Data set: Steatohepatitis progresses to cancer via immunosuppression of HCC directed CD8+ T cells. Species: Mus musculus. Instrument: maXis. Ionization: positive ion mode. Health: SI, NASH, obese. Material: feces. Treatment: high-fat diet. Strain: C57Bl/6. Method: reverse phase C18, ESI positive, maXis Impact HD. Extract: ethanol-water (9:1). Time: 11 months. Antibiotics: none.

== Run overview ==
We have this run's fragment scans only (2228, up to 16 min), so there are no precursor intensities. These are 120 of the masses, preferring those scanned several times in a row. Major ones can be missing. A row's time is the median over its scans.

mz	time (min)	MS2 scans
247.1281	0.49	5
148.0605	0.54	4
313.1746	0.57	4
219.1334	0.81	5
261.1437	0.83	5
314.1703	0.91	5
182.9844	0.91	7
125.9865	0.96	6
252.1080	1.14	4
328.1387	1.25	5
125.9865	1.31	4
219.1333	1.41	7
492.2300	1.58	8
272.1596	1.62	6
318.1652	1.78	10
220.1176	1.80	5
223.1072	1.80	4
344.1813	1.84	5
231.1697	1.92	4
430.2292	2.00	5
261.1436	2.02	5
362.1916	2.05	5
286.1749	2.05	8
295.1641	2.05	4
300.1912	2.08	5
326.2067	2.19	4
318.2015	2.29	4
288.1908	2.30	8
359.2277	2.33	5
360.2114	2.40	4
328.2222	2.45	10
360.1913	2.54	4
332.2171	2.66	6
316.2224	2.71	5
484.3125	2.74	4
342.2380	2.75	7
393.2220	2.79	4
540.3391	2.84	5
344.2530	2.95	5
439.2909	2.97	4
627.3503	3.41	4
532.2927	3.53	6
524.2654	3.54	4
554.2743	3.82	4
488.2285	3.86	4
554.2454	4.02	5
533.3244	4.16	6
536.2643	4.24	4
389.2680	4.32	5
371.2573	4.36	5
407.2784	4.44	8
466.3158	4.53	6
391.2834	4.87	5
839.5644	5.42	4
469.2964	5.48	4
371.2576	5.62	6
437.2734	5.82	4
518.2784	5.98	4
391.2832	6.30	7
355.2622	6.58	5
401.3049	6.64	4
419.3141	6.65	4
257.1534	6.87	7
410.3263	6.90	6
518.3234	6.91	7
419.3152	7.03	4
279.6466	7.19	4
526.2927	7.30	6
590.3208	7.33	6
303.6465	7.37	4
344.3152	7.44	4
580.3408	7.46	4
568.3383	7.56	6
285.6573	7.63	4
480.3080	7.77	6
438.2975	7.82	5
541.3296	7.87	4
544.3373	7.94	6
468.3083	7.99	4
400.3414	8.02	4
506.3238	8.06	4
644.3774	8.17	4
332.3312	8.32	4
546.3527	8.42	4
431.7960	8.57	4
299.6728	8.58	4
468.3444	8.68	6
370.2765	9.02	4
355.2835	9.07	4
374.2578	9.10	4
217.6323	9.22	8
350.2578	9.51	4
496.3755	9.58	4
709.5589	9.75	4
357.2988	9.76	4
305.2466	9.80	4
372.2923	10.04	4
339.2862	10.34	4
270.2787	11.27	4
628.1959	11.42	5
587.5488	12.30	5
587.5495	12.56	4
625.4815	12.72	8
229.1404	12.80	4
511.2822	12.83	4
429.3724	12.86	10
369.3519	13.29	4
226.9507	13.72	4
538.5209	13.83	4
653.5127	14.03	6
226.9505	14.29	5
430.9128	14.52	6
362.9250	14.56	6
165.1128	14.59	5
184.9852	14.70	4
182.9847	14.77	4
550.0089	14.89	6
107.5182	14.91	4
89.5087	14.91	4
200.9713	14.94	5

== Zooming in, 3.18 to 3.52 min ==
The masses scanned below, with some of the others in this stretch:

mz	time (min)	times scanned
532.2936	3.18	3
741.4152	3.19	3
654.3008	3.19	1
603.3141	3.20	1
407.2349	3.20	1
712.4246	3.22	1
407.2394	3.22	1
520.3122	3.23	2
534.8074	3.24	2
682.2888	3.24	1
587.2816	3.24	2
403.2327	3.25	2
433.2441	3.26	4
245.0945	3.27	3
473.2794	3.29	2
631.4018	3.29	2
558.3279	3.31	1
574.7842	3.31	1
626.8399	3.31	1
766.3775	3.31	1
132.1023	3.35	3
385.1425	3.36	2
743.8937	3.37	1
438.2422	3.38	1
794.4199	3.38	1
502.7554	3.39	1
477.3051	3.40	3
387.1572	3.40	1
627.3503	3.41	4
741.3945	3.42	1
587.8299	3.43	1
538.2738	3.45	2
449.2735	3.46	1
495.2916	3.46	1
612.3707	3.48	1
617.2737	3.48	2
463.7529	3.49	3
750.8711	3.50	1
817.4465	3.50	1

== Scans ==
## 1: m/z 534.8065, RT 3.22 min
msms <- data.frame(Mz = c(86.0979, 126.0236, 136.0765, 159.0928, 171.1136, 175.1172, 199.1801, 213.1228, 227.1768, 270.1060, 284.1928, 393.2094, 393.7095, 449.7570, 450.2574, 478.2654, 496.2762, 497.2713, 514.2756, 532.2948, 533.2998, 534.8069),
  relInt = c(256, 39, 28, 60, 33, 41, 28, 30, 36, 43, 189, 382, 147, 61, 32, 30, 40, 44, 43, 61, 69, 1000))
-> Fragments with one fitting formula: 171.1136 C8H15N2O2+, 136.0765 C8H10NO+.

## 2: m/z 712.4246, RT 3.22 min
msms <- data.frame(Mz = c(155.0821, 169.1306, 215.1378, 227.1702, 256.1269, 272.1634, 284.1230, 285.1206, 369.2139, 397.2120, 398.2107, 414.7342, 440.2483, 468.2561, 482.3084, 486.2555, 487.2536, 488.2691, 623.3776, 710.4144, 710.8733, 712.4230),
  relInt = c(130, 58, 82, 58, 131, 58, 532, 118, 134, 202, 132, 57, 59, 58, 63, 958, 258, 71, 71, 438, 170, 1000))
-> Fragments with one fitting formula: 155.0821 C7H11N2O2+.

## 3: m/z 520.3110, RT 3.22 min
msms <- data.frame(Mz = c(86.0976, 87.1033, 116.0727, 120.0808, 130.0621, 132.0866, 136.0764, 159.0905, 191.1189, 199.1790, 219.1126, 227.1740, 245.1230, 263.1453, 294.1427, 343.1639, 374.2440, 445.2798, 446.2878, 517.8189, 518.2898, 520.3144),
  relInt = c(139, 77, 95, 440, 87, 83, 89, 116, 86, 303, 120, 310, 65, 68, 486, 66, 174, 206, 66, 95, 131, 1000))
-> Ion formula probably C26H42N5O6+. This scan alone may not settle the call. Estimated probability 0.56.
Peaks: 86.0976 C5H12N+ | 120.0808 C8H10N+ | 130.0621 C4H8N3O2+ | 136.0764 C8H10NO+ | 191.1189 C11H15N2O+ | 219.1126 C12H15N2O2+ | 343.1639 C17H21N5O3+• | 374.2440 C21H32N3O3+ | 445.2798 C24H37N4O4+ | 446.2878 C24H38N4O4+• | 520.3144 C26H42N5O6+ precursor

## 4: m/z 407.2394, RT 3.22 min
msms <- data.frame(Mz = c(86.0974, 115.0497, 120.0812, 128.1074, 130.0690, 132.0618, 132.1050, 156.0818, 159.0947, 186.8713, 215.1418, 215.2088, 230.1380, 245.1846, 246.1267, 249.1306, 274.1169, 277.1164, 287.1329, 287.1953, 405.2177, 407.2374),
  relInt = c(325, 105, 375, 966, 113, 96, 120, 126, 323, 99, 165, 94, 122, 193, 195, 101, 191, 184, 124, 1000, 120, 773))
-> Fragments with one fitting formula: 128.1074 C7H14NO+, 120.0812 C8H10N+, 115.0497 C4H7N2O2+. Possible markers: 120.0812 (phenylalanine immonium).

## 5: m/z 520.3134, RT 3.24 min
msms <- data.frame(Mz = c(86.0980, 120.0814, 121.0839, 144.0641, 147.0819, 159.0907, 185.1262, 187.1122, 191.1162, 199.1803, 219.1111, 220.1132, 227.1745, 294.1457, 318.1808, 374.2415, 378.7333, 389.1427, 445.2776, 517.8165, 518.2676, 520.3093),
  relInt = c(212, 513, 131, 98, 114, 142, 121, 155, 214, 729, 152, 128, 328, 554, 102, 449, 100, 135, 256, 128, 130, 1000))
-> Fragments with one fitting formula: 120.0814 C8H10N+. Possible markers: 120.0814 (phenylalanine immonium).

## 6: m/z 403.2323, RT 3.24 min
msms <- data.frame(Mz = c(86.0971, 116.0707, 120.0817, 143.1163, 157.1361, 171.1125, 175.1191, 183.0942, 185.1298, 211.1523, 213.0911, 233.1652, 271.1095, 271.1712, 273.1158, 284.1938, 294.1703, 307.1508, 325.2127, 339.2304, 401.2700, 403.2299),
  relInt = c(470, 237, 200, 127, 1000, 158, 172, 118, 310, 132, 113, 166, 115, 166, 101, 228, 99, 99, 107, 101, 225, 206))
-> Fragments with one fitting formula: 120.0817 C8H10N+, 116.0707 C5H10NO2+, 86.0971 C5H12N+. Possible markers: 120.0817 (phenylalanine immonium), 86.0971 (leucine or isoleucine immonium).

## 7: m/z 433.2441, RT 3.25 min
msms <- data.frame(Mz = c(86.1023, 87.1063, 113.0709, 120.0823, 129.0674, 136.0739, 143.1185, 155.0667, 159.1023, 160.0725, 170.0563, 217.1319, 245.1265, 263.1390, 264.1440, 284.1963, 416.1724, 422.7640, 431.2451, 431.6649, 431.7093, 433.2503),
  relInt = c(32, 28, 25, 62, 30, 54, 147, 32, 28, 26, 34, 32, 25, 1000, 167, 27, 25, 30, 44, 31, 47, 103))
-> Likely formula C22H32N4O5 ([M+H]+, ion C22H33N4O5+). Estimated probability 0.73.
Peaks: 143.1185 C7H15N2O+ | 263.1390 C14H19N2O3+ | 433.2503 C22H33N4O5+ precursor
Candidates for C22H32N4O5 [M+H]+, with the chance of each: CC(N)C(=O)NC(C(=O)N1CCCC1C(=O)NC(Cc1ccccc1)C(=O)O)C(C)C, p=33% | something else, p=67%

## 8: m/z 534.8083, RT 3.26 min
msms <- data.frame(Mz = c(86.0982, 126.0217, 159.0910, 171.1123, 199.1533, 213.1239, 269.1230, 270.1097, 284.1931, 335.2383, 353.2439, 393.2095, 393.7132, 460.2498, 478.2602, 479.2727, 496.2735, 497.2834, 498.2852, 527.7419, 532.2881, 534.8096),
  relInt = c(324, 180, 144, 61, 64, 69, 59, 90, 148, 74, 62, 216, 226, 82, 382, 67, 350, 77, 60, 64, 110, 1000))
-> Not annotated.

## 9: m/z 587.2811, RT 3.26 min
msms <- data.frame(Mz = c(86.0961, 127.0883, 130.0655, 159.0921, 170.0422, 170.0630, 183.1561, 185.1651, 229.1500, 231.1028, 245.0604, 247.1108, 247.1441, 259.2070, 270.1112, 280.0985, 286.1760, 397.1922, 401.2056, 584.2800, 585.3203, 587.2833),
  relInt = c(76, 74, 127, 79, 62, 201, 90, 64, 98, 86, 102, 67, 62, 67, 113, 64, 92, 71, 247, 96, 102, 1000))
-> Fragments with one fitting formula: 159.0921 C10H11N2+, 130.0655 C9H8N+, 86.0961 C5H12N+. Possible markers: 159.0921 (tryptophan immonium), 130.0655 (indole methylene), 86.0961 (leucine or isoleucine immonium).

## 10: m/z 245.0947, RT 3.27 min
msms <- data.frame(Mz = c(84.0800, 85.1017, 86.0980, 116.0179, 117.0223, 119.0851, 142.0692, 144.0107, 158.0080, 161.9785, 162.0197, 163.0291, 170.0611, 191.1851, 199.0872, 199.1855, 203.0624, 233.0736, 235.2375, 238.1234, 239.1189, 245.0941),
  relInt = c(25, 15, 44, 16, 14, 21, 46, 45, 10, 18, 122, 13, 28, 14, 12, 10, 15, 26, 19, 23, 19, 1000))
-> Fragments with one fitting formula: 119.0851 C9H11+, 85.1017 C6H13+.

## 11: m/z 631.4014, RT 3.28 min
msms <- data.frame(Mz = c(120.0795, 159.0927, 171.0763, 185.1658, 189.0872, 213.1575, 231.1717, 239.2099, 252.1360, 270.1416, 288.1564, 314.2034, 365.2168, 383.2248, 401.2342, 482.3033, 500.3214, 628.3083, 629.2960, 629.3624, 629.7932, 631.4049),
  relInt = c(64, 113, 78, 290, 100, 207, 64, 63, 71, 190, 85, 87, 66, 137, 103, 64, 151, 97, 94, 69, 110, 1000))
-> Ion formula probably C29H55N6O9+. Estimated probability 0.53.
Peaks: 159.0927 C10H11N2+ | 171.0763 C7H11N2O3+ | 185.1658 C10H21N2O+ | 189.0872 C7H13N2O4+ | 252.1360 C14H20O4+• | 270.1416 C7H20N5O6+ | 288.1564 C12H22N3O5+ | 314.2034 C10H28N5O6+ | 365.2168 C17H33O8+ | 383.2248 C13H31N6O7+ | 482.3033 C28H40N3O4+ | 631.4049 C29H55N6O9+ precursor
Candidates for C29H54N6O9 [M+H]+, with the chance of each: CC(C)CC(N)C(=O)NC(C(=O)NC(C(=O)NC(C(=O)NC(CO)C(=O)NC(CC(C)C)C(=O)O)C(C)C)C(C)O)C(C)C, p=16% | CC(C)CC(NC(=O)C(CC(C)C)NC(=O)C(NC(=O)C(CC(C)C)NC(=O)C(CO)NC(=O)C(N)CO)C(C)C)C(=O)O, p=4% | something else, p=80%

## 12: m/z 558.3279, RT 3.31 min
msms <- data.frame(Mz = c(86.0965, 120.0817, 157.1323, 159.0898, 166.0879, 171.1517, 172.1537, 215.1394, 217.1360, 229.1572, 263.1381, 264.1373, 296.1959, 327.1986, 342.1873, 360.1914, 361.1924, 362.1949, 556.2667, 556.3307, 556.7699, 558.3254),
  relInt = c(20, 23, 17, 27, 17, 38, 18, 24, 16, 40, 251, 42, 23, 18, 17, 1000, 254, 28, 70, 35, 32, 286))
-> Likely CC(C)C(N)C(=O)NC(C(=O)N1CCCC1C(=O)N1CCCC1C(=O)NC(Cc1ccccc1)C(=O)O)C(C)C or a close isomer (C29H43N5O6, [M+H]+). Estimated probability 0.75.
Peaks: 263.1381 C12H17N5O2+• | 360.1914 C19H26N3O4+ | 558.3254 C29H44N5O6+ precursor

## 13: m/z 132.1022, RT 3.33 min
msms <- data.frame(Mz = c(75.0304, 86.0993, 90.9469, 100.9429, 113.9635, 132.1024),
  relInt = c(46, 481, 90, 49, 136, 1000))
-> The ion is C6H14NO2+. This scan alone may not settle the call.

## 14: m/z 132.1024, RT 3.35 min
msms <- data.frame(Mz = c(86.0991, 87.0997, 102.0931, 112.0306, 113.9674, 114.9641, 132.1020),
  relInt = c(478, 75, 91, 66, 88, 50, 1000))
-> Ion formula probably C6H14NO2+. This scan alone may not settle the call.

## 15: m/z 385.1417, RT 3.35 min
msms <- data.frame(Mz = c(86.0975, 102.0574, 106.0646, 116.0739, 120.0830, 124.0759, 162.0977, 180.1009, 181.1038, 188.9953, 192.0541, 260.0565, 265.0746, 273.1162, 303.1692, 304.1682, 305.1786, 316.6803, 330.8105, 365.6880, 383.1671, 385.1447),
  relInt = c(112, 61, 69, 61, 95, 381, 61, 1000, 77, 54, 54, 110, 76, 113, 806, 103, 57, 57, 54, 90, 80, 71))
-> Fragments with one fitting formula: 124.0759 C7H10NO+, 106.0646 C7H8N+.

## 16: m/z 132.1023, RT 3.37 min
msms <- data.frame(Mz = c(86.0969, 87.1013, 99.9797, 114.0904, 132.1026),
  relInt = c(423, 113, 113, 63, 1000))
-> Likely formula C6H13NO2 ([M+H]+, ion C6H14NO2+). This scan alone may not settle the call. Estimated probability 0.90.
Peaks: 86.0969 C5H12N+ | 132.1026 C6H14NO2+ precursor
Candidates for C6H13NO2 [M+H]+, with the chance of each: Leucine, CC(C)CC(N)C(=O)O, p=41% | Isoleucine, CCC(C)C(N)C(=O)O, p=8% | something else, p=51%

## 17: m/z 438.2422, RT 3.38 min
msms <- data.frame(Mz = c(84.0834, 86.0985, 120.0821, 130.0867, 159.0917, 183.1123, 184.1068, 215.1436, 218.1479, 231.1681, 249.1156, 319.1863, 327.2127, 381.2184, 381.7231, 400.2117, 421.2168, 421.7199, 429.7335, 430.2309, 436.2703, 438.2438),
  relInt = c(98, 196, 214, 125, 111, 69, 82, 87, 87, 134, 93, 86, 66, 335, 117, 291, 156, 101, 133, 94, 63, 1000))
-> Neutral losses: NH3 to 421.2168. Fragments with one fitting formula: 159.0917 C10H11N2+, 130.0867 C6H12NO2+. Possible markers: 159.0917 (tryptophan immonium).

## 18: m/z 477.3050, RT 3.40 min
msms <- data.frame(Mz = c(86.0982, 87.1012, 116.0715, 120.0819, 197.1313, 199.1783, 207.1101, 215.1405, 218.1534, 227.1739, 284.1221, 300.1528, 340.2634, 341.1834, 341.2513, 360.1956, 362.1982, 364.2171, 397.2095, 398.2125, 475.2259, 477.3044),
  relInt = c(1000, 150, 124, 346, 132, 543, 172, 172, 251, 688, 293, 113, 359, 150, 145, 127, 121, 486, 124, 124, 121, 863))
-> Fragments with one fitting formula: 116.0715 C5H10NO2+.

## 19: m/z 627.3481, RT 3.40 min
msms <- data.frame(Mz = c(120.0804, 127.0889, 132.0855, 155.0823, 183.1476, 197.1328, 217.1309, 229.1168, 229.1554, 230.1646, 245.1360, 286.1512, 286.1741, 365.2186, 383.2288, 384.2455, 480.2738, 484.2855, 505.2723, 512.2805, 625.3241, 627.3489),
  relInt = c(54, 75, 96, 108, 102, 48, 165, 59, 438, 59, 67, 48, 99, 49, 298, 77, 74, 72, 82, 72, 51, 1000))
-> Ion formula probably C32H47N6O7+. Estimated probability 0.59.
Peaks: 120.0804 C8H10N+ | 155.0823 C7H11N2O2+ | 197.1328 C15H17+ | 229.1168 C8H15N5O3+• | 229.1554 C11H21N2O3+ | 230.1646 C14H20N3+ | 245.1360 C8H17N6O3+ | 286.1512 C11H20N5O4+ | 286.1741 C11H22N6O3+• | 365.2186 C18H29N4O4+ | 383.2288 C18H31N4O5+ | 484.2855 C30H36N4O2+• | 505.2723 C30H37N2O5+ | 512.2805 C31H36N4O3+• | 627.3489 C32H47N6O7+ precursor
Candidates for C32H46N6O7 [M+H]+, with the chance of each: Isoleucine, L-prolyl-phenylalanyl-prolylglycyl-prolyl-, CCC(C)C(NC(=O)C1CCCN1C(=O)CNC(=O)C1CCCN1C(=O)C(Cc1ccccc1)NC(=O)C1CCCN1)C(=O)O, p=38% | something else, p=62%

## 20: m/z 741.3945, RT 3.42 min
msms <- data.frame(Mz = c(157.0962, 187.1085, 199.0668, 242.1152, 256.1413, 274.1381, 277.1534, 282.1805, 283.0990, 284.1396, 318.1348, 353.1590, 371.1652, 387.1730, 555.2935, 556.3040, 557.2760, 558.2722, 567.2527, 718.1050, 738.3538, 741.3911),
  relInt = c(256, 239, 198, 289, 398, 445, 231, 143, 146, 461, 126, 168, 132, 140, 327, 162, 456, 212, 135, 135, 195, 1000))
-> Ion formula probably C36H53N8O9+. This scan alone may not settle the call. Estimated probability 0.64.
Peaks: 187.1085 C8H15N2O3+ | 242.1152 C11H12N7+ | 256.1413 C10H18N5O3+ | 274.1381 C9H18N6O4+• | 277.1534 C11H17N8O+ | 284.1396 C16H18N3O2+ | 387.1730 C13H23N8O6+ | 555.2935 C28H39N6O6+ | 556.3040 C30H42N3O7+ | 558.2722 C30H40NO9+ | 567.2527 C23H35N8O9+ | 741.3911 C36H53N8O9+ precursor

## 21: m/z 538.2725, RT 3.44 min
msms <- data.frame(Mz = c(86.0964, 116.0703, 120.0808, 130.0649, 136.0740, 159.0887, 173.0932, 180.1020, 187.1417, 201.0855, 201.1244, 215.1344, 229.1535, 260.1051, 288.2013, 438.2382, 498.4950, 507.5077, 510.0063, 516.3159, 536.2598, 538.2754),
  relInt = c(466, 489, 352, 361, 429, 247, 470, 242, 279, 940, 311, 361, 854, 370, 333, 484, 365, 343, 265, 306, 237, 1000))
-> Fragments with one fitting formula: 130.0649 C9H8N+, 120.0808 C8H10N+, 116.0703 C5H10NO2+, 86.0964 C5H12N+. Possible markers: 130.0649 (indole methylene), 120.0808 (phenylalanine immonium), 86.0964 (leucine or isoleucine immonium).

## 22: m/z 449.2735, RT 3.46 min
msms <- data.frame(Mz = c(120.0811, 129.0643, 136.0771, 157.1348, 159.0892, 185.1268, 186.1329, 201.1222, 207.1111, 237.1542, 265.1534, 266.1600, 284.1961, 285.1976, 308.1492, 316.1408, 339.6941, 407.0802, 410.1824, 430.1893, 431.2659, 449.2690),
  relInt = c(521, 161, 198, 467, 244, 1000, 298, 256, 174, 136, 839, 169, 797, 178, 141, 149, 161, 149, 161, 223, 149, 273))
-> Ion formula probably C23H37N4O5+. This scan alone may not settle the call.

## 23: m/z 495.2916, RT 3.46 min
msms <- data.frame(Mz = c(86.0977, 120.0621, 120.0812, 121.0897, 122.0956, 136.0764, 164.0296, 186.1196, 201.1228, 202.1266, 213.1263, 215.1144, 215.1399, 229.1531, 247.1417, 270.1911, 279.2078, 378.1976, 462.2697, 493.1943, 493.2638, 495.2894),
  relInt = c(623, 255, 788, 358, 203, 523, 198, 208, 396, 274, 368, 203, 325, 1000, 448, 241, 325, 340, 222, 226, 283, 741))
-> Fragments with one fitting formula: 136.0764 C8H10NO+, 120.0812 C8H10N+. Possible markers: 136.0764 (tyrosine immonium), 120.0812 (phenylalanine immonium).

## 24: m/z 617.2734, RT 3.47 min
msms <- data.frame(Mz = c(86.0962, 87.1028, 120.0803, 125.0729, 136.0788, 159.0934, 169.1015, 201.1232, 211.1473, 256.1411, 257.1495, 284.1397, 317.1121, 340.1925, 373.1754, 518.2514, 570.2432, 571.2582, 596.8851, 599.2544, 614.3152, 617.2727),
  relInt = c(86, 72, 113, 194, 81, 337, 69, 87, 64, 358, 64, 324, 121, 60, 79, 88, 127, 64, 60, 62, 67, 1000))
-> Fragments with one fitting formula: 169.1015 C13H13+, 120.0803 C8H10N+, 86.0962 C5H12N+. Possible markers: 120.0803 (phenylalanine immonium), 86.0962 (leucine or isoleucine immonium).

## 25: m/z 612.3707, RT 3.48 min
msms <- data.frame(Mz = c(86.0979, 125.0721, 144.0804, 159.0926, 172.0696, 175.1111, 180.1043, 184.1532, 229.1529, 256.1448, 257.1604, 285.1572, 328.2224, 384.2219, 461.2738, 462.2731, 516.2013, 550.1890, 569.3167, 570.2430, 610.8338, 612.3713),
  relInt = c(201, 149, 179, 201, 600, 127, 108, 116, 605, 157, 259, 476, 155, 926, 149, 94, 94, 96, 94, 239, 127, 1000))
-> Likely formula C28H49N7O8 ([M+H]+, ion C28H50N7O8+). This scan alone may not settle the call. Estimated probability 0.85.
Peaks: 125.0721 C6H9N2O+ | 144.0804 C10H10N+ | 159.0926 C10H11N2+ | 256.1448 C15H18N3O+ | 257.1604 C11H21N4O3+ | 461.2738 C19H37N6O7+ | 569.3167 C25H43N7O8+• | 612.3713 C28H50N7O8+ precursor

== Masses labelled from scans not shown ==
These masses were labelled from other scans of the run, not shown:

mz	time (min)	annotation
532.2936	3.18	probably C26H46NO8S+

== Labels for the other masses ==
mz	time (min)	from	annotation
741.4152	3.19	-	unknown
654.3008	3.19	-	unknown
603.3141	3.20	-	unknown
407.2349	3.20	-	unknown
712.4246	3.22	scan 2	unknown
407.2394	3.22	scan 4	unknown
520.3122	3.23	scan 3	tentatively C26H42N5O6+
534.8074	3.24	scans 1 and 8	unknown
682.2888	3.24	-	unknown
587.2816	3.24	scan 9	unknown
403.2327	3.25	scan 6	unknown
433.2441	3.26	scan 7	probably C22H32N4O5 [M+H]+
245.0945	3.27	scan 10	unknown
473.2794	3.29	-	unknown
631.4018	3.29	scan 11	tentatively C29H55N6O9+
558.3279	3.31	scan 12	likely CC(C)C(N)C(=O)NC(C(=O)N1CCCC1C(=O)N1CCCC1C(=O)NC(Cc1ccccc1)C(=O)O)C(C)C or an isomer, C29H43N5O6 [M+H]+
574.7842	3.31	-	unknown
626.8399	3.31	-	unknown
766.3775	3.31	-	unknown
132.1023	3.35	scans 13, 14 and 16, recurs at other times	probably C6H13NO2 [M+H]+ (perhaps background, or a peak's tail)
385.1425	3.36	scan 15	unknown
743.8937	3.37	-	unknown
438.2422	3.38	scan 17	unknown
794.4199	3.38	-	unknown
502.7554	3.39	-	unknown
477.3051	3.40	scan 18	unknown
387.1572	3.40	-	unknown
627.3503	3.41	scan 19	tentatively C32H47N6O7+
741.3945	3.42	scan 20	tentatively C36H53N8O9+
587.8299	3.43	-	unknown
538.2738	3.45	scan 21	unknown
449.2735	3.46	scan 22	tentatively C23H37N4O5+
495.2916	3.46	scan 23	unknown
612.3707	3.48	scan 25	probably C28H49N7O8 [M+H]+
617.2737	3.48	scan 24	unknown
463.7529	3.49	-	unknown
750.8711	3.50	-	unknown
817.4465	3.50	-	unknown